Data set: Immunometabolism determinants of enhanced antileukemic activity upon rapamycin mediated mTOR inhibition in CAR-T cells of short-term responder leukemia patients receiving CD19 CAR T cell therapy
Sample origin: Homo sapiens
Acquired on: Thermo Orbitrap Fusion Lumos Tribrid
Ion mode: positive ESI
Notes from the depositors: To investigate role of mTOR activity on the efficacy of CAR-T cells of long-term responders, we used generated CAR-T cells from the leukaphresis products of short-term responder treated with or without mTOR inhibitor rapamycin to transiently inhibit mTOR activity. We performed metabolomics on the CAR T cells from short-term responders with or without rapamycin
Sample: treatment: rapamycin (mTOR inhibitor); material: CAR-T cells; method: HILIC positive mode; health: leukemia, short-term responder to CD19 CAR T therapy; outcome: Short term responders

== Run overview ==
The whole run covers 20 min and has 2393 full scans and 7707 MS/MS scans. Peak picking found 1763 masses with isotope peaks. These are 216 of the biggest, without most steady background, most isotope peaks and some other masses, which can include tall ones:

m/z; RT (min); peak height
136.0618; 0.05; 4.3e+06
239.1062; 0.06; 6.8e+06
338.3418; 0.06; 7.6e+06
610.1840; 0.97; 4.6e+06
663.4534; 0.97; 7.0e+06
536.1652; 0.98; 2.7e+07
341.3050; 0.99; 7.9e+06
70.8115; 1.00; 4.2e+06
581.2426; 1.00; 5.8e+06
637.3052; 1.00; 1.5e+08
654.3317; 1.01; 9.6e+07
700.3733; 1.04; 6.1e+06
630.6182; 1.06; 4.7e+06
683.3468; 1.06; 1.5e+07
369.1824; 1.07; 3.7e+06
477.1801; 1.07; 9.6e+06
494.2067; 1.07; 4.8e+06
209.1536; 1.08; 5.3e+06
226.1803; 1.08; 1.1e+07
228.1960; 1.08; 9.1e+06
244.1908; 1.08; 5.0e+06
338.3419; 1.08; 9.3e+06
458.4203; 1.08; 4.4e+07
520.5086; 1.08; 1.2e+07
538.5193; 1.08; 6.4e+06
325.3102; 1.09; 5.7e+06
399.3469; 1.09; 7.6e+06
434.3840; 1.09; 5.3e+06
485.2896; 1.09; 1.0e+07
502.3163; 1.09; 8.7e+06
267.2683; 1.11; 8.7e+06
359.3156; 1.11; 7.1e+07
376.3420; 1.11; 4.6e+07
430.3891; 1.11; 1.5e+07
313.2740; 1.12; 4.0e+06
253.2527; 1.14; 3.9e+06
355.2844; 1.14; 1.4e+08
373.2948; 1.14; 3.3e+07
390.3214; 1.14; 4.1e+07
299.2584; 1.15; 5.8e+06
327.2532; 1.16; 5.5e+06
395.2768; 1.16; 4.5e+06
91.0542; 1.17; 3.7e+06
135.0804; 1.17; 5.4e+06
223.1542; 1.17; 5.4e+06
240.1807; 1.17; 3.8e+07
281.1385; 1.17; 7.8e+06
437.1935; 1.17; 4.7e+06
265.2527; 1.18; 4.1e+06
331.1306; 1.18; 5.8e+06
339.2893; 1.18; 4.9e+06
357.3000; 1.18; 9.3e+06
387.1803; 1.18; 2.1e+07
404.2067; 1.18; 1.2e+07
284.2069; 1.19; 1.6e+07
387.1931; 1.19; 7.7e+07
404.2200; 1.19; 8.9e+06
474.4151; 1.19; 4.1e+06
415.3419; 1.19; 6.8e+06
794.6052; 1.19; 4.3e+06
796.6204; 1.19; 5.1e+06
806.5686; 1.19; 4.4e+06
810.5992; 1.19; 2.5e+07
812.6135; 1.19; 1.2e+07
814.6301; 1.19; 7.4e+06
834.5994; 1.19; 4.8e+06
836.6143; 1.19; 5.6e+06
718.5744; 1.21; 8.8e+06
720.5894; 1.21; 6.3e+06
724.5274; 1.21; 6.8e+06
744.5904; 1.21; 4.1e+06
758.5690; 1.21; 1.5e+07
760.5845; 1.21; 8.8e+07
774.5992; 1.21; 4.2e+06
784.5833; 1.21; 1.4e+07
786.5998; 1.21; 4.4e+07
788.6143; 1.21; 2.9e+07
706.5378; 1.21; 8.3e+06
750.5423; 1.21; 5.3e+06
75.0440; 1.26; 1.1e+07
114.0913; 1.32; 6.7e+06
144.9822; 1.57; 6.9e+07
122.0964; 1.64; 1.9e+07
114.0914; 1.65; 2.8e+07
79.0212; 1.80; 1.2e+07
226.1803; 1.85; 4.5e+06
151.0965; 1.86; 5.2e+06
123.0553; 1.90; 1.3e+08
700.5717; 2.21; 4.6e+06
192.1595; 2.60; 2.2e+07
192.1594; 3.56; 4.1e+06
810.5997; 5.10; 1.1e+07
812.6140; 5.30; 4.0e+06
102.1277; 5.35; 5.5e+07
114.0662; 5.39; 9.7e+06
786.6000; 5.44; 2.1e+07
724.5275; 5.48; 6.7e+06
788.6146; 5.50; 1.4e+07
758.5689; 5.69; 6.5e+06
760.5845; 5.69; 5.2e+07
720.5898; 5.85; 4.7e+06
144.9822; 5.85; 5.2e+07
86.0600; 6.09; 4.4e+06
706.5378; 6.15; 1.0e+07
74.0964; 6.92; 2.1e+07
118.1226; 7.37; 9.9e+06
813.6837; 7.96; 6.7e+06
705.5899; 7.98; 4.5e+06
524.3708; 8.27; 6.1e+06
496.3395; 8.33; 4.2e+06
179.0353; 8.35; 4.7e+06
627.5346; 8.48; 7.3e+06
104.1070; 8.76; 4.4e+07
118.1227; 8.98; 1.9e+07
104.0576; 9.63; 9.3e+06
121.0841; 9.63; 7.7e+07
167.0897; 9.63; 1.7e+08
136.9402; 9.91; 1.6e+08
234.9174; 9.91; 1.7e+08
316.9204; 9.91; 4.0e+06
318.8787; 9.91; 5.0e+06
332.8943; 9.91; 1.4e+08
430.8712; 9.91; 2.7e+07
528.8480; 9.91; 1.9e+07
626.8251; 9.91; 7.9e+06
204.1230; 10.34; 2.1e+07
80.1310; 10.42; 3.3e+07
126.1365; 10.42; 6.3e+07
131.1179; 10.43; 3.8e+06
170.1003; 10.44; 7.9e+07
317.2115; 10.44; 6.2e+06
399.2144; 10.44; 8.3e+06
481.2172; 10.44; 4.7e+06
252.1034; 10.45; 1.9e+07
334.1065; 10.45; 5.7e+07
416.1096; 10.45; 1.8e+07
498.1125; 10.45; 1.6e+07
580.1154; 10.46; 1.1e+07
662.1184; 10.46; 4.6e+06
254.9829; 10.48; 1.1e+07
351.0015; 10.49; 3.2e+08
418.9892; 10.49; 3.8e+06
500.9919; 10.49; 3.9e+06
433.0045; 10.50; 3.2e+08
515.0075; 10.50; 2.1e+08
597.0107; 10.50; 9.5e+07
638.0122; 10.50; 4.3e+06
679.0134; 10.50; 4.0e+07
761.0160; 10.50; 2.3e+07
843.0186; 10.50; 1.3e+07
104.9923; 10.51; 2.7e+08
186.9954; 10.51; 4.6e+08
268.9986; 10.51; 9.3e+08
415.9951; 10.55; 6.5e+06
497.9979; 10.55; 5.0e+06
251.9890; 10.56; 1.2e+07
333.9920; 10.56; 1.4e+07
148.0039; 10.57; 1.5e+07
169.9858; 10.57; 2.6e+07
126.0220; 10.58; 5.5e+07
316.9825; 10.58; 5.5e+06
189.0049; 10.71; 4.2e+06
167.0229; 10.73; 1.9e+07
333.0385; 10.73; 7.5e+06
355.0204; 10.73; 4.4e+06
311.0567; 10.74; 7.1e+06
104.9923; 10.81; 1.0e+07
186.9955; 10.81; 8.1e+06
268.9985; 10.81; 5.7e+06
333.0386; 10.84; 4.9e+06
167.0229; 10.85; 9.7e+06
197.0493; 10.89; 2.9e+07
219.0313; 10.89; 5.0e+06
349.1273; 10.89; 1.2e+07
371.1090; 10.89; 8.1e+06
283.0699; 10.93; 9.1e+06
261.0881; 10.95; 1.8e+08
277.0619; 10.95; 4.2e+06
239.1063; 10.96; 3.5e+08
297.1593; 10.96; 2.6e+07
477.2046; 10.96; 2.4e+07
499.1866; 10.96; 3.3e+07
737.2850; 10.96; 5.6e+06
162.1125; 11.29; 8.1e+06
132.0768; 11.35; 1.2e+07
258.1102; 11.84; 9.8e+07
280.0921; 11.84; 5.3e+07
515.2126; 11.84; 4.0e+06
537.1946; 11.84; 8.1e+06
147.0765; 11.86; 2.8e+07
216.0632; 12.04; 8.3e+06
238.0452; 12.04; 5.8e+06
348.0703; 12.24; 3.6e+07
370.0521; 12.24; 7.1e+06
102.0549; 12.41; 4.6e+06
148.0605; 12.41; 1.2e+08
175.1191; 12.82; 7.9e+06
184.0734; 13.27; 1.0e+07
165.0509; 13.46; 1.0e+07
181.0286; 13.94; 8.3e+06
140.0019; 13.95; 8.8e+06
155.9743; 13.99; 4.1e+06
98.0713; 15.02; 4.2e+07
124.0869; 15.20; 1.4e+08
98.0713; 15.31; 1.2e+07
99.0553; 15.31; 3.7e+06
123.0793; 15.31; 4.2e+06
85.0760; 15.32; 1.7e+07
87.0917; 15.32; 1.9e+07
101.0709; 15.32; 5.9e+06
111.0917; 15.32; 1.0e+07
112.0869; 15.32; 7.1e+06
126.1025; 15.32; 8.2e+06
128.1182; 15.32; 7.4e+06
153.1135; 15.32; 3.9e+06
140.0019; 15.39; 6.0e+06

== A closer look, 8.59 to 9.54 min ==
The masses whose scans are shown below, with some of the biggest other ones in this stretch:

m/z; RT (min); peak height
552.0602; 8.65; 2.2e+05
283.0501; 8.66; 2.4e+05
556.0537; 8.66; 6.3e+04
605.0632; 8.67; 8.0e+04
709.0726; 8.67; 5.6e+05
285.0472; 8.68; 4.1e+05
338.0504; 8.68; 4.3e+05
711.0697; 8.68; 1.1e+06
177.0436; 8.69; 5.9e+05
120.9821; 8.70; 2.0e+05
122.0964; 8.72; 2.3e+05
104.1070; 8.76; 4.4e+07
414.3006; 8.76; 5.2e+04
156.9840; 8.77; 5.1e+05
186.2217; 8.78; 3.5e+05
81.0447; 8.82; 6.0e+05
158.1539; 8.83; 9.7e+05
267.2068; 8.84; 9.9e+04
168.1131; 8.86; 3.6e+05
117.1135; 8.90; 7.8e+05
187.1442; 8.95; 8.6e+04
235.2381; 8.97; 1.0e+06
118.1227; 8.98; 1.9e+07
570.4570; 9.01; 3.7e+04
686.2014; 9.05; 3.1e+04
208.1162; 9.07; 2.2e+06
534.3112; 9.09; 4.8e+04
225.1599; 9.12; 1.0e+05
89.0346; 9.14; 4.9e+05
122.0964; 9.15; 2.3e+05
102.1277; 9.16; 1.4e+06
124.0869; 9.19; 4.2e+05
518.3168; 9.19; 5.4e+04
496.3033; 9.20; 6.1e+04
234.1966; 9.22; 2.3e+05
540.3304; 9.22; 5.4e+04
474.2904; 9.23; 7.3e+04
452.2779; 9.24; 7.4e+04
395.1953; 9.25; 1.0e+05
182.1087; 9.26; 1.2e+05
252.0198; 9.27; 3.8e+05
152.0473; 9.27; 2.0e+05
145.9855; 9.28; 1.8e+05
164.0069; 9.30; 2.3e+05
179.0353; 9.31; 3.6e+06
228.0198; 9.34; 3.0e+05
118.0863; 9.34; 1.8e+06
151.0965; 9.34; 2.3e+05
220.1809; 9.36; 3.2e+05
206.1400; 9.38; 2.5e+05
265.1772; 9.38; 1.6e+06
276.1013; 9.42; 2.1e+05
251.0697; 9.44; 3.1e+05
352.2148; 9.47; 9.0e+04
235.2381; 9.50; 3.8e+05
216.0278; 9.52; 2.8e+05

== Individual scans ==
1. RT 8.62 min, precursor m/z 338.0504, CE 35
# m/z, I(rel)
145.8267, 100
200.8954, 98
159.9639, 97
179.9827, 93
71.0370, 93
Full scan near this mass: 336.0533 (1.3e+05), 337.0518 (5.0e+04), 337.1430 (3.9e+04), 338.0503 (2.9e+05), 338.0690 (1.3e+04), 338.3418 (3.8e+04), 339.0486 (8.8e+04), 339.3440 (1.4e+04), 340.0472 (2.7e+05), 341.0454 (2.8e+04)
Likely inorganic or metal-containing ion.

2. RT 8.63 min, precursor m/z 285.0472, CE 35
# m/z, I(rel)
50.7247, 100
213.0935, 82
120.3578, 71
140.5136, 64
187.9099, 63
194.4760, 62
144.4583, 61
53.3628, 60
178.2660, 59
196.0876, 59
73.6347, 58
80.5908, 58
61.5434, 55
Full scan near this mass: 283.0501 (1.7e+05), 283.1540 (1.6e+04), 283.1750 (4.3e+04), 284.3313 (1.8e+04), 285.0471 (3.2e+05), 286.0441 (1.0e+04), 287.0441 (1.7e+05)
Best ion formula, uncertain: C10H13N4O2S2+. A better scan would help confirm this. Some main peaks are unassigned, so the spectrum may be mixed.

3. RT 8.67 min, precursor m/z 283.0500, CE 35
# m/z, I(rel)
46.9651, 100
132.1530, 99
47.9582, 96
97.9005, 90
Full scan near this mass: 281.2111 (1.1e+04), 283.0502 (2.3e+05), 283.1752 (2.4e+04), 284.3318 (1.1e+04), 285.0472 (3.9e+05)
Likely inorganic or metal-containing ion.

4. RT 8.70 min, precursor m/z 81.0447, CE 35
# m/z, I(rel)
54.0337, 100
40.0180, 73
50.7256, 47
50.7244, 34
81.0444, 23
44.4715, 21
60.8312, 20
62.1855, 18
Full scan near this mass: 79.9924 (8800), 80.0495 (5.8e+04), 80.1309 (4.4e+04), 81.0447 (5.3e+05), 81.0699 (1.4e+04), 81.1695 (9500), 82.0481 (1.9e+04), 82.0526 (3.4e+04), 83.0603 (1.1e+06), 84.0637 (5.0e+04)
Ion formula C4H5N2+; adduct and structure open.
Peak assignments: 81.0444 precursor; 54.0337 C3H4N+ (loss of HCN); 40.0180 C2H2N+ (loss of C2H3N)

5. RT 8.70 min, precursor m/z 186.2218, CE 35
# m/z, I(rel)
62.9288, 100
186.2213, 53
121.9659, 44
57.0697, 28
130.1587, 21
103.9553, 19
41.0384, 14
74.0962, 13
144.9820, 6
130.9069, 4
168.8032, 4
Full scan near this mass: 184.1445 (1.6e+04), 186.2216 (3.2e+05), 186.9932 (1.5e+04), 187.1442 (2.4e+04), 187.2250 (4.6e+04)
Ion formula C12H28N+; adduct and structure open. Some main peaks are unassigned, so the spectrum may be mixed.

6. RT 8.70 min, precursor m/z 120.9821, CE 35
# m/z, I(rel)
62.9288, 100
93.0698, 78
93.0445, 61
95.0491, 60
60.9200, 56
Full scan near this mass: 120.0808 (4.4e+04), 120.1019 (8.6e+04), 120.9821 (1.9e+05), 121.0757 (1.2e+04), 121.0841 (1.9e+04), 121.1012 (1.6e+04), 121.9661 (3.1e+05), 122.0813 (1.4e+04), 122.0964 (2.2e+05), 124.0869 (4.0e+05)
Likely inorganic or metal-containing ion. A better scan would help confirm this.

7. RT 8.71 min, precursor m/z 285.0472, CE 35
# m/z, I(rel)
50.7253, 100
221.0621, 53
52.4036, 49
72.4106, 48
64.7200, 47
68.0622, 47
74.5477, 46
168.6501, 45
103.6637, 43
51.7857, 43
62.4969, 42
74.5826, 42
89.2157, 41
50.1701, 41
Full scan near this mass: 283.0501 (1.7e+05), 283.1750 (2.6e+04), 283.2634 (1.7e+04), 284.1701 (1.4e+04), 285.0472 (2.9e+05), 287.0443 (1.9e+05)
Best ion formula, uncertain: C10H13N4O2S2+. A better scan would help confirm this. Some main peaks are unassigned, so the spectrum may be mixed.

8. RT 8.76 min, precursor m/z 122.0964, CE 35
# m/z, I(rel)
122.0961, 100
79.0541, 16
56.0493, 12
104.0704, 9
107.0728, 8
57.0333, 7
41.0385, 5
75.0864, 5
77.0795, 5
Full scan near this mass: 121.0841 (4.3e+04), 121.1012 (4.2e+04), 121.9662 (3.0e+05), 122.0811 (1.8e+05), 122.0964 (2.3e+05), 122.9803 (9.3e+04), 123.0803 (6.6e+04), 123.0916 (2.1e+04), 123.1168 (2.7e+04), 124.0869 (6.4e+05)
C8H12N+; most likely C8H11N as [M+H]+. No structure assigned. The spectrum may be mixed.
Candidates for C8H11N [M+H]+, with the chance of each: 25% 2,4,6-Trimethylpyridine, Cc1cc(C)nc(C)c1; 75% something else
Peak assignments: 122.0961 precursor; 107.0728 C7H9N+•; 79.0541 C6H7+ (loss of C2H5N); 56.0493 C3H6N+ (loss of C5H6); 41.0385 C3H5+ (loss of C5H7N)

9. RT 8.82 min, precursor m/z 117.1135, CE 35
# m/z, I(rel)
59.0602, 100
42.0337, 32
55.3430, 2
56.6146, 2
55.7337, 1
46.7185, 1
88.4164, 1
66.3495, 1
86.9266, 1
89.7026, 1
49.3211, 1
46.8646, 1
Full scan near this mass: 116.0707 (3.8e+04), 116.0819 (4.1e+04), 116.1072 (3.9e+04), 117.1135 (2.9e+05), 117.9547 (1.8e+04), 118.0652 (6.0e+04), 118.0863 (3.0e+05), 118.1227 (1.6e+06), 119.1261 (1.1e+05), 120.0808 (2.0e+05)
Ion formula C4H13N4+; adduct and structure open.
Peak assignments: 59.0602 C2H7N2+ (loss of C2H6N2); 42.0337 C2H4N+ (loss of C2H9N3)

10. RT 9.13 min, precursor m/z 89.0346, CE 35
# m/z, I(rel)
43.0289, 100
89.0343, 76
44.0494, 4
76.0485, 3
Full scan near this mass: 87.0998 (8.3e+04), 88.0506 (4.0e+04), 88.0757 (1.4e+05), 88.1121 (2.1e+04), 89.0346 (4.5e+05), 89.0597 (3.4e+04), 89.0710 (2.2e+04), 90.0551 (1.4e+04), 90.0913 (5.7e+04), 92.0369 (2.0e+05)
C2H5N2O2+; most likely C2H4N2O2 as [M+H]+. No structure assigned.
Candidates for C2H4N2O2 [M+H]+, with the chance of each: 29% Oxamide, NC(=O)C(N)=O; 71% something else

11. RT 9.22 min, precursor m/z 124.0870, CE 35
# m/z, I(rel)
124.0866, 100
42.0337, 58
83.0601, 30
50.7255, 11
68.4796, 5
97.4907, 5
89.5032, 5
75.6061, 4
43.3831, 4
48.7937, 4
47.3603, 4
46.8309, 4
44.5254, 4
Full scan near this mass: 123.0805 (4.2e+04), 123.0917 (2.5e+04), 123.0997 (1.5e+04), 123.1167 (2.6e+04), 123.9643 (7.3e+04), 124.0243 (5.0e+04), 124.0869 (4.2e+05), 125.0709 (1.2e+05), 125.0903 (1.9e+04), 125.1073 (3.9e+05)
Ion formula C6H10N3+; adduct and structure open.
Peak assignments: 124.0866 precursor; 83.0601 C4H7N2+ (loss of C2H3N); 42.0337 C2H4N+ (loss of C4H6N2)

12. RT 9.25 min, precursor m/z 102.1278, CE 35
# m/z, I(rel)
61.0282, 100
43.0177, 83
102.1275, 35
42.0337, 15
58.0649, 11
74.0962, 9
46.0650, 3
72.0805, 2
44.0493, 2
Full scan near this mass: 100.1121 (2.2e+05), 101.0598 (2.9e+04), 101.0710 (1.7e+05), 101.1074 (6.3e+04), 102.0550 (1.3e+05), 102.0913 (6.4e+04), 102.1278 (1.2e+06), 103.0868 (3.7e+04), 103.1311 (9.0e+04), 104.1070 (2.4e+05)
Ion formula C6H16N+; adduct and structure open. Some main peaks are unassigned, so the spectrum may be mixed.

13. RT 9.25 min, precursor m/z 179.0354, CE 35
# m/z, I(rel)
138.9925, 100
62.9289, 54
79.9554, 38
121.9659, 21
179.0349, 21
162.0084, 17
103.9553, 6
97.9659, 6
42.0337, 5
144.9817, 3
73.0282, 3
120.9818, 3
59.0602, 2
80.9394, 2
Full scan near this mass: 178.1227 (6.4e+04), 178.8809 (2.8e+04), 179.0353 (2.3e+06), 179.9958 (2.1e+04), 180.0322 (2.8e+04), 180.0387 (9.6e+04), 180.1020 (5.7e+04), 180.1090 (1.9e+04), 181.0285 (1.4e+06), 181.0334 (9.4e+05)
Neutral losses: NH3 to 162.0084.

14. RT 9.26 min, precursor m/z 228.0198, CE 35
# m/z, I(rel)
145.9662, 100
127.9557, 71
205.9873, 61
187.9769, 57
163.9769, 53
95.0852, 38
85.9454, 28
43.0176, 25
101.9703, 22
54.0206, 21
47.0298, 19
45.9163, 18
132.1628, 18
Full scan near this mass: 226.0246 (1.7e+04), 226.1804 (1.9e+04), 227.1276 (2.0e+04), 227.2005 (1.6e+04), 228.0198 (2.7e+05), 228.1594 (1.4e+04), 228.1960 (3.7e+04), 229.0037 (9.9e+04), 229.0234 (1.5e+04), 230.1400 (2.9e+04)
Likely inorganic or metal-containing ion. A better scan would help confirm this.

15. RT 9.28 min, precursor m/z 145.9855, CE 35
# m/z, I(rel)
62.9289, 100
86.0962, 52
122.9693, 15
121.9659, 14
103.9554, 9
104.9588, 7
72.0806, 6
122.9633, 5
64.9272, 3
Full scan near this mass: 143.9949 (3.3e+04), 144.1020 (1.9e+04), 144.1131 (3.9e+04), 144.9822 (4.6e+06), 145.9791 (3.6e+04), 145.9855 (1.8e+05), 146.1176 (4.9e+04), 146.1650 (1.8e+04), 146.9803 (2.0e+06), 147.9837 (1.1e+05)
Likely inorganic or metal-containing ion.

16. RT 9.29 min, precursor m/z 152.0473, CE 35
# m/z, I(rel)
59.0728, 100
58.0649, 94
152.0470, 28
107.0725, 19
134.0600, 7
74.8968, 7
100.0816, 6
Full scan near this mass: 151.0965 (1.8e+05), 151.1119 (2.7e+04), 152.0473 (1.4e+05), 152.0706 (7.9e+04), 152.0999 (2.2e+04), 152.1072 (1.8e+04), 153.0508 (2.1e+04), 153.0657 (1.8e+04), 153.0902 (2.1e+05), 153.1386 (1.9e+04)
By mass alone: 58.0649 C3H8N+. Candidate ion formulas, none certain: C5H11ClNO2+, score 0.30; C4H11NO3P+, score 0.09.

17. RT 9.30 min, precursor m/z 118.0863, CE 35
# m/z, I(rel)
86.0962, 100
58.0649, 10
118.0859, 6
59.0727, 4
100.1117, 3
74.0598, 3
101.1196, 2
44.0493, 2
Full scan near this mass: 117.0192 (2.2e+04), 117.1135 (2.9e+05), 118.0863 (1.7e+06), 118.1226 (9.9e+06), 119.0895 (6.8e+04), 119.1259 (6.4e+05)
Ion formula C5H12NO2+; adduct and structure open. The spectrum may be mixed.

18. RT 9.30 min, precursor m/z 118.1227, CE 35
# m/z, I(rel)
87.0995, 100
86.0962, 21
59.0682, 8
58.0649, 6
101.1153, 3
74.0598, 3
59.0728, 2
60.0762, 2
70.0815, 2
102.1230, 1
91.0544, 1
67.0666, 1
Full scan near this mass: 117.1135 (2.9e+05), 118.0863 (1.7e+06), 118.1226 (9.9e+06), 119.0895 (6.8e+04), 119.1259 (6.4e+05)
Best ion formula, uncertain: C6H16NO+. Some main peaks are unassigned, so the spectrum may be mixed.

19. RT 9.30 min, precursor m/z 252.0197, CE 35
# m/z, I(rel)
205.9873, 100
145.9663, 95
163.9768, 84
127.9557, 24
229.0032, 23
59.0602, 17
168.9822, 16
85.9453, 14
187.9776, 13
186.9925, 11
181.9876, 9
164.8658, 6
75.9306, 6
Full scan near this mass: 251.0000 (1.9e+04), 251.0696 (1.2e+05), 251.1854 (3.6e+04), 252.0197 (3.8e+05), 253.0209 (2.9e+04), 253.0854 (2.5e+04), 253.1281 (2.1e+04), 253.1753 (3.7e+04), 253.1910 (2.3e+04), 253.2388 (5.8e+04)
Likely inorganic or metal-containing ion.

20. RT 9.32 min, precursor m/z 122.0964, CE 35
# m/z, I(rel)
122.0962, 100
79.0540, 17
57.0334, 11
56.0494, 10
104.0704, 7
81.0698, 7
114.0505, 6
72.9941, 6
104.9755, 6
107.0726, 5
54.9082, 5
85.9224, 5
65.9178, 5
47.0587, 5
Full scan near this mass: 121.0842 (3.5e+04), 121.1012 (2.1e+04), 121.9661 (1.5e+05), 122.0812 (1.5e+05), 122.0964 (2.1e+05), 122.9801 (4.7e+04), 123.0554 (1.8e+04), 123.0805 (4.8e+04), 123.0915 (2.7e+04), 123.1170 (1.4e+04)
Ion formula C8H12N+; adduct and structure open. The spectrum may be mixed.

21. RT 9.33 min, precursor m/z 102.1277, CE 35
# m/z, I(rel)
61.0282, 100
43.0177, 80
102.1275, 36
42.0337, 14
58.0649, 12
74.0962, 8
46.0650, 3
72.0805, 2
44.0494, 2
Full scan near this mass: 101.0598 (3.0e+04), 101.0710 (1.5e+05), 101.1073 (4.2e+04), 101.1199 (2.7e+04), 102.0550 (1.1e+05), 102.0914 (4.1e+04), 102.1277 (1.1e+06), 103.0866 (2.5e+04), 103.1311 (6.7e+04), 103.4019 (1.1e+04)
Ion formula C6H16N+; adduct and structure open. Some main peaks are unassigned, so the spectrum may be mixed.

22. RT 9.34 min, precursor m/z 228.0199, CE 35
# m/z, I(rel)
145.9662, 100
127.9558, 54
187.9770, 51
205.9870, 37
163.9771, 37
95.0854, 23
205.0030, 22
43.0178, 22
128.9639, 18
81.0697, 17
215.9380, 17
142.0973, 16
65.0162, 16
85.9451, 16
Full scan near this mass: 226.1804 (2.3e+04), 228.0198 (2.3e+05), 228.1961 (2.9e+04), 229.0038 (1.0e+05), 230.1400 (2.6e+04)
Likely inorganic or metal-containing ion. A better scan would help confirm this.

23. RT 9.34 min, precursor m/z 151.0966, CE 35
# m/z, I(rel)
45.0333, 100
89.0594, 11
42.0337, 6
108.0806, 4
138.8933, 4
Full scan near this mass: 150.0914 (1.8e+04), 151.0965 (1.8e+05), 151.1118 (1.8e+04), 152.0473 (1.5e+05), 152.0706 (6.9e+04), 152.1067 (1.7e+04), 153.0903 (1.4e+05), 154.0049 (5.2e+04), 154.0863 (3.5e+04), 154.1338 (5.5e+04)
Tentatively Triethylene glycol, OCCOCCOCCO or a related isomer (C6H14O4, [M+H]+). Class: Organooxygen compounds.
Candidates for C6H14O4 [M+H]+, with the chance of each: 45% Triethylene glycol, OCCOCCOCCO; 55% something else
Peak assignments: 89.0594 C4H9O2+ (loss of C2H6O2); 45.0333 C2H5O+

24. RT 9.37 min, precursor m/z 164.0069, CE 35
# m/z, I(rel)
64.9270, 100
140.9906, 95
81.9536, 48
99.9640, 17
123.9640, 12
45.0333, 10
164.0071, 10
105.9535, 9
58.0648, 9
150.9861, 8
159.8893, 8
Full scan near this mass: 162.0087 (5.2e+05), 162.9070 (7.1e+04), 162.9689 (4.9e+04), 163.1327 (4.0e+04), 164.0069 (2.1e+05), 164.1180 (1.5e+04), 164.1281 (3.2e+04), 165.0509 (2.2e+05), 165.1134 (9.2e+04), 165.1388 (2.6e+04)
Likely inorganic or metal-containing ion.

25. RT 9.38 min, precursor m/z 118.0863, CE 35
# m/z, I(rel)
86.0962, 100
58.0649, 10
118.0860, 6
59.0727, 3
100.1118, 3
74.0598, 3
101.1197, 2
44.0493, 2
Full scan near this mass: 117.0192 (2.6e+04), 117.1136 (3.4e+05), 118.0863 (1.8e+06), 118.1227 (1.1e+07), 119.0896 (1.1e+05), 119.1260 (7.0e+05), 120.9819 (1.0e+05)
Ion formula C5H12NO2+; adduct and structure open. The spectrum may be mixed.

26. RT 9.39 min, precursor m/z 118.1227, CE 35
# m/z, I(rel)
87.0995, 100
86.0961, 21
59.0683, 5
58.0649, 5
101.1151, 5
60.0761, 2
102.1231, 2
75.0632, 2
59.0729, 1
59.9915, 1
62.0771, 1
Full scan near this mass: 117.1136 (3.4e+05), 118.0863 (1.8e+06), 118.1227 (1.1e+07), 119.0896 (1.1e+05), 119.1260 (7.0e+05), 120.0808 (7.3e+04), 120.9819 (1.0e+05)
Best ion formula, uncertain: C6H16NO+. Some main peaks are unassigned, so the spectrum may be mixed.

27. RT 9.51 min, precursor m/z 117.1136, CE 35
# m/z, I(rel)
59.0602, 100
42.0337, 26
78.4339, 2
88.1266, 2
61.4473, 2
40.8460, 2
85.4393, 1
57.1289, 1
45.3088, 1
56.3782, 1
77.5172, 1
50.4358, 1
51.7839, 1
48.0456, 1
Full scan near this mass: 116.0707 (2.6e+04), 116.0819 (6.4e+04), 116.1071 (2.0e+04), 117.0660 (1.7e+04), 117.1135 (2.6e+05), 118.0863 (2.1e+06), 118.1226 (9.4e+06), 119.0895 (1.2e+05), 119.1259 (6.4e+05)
Ion formula C4H13N4+; adduct and structure open.
Peak assignments: 59.0602 C2H7N2+ (loss of C2H6N2); 42.0337 C2H4N+ (loss of C2H9N3)

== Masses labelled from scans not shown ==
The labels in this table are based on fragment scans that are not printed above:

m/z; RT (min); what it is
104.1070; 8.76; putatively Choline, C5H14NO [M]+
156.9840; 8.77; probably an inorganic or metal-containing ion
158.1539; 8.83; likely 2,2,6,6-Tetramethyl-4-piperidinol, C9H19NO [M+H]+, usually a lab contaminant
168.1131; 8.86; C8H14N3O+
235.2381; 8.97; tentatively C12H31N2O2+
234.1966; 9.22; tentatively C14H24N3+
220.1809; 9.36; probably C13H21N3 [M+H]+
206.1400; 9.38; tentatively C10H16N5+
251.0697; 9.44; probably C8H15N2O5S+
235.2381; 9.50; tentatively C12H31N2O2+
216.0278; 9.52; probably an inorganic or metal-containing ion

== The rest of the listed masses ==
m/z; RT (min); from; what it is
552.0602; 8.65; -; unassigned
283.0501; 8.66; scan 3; probably an inorganic or metal-containing ion
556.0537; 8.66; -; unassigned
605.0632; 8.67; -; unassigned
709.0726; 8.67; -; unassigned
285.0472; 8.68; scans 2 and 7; tentatively C10H13N4O2S2+ (the spectrum may be mixed)
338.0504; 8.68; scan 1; probably an inorganic or metal-containing ion
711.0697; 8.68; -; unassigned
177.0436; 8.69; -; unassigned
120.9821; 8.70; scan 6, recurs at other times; probably an inorganic or metal-containing ion (perhaps background, or a peak's tail)
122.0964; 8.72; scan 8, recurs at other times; probably C8H11N [M+H]+ (the spectrum may be mixed) (perhaps background, or a peak's tail)
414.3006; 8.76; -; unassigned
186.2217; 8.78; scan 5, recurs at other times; probably C12H28N+ (the spectrum may be mixed) (perhaps background, or a peak's tail)
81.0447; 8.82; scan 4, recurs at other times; C4H5N2+ (perhaps background, or a peak's tail)
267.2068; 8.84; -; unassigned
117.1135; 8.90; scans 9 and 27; C4H13N4+
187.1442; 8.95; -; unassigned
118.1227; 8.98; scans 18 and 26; tentatively C6H16NO+ (the spectrum may be mixed)
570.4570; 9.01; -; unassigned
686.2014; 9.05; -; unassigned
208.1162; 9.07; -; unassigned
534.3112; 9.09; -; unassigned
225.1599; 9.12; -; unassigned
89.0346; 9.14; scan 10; probably C2H4N2O2 [M+H]+
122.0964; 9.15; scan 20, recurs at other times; probably C8H12N+ (the spectrum may be mixed) (perhaps background, or a peak's tail)
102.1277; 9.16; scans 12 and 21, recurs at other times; probably C6H16N+ (the spectrum may be mixed) (perhaps background, or a peak's tail)
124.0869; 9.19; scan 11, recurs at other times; C6H10N3+ (perhaps background, or a peak's tail)
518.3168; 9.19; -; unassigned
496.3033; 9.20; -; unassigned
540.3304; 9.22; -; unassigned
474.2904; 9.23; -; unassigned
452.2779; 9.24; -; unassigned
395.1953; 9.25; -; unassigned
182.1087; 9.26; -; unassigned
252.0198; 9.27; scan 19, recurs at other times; probably an inorganic or metal-containing ion (perhaps background, or a peak's tail)
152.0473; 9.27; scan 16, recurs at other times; unassigned (perhaps background, or a peak's tail)
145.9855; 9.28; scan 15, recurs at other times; probably an inorganic or metal-containing ion (perhaps background, or a peak's tail)
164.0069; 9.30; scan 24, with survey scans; probably an isotope peak of 162.0087
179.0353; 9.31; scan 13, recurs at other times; unassigned (perhaps background, or a peak's tail)
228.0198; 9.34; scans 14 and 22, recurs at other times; probably an inorganic or metal-containing ion (perhaps background, or a peak's tail)
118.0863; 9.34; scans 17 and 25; probably C5H12NO2+ (the spectrum may be mixed)
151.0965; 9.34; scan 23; tentatively Triethylene glycol or an isomer, C6H14O4 [M+H]+, usually a lab contaminant
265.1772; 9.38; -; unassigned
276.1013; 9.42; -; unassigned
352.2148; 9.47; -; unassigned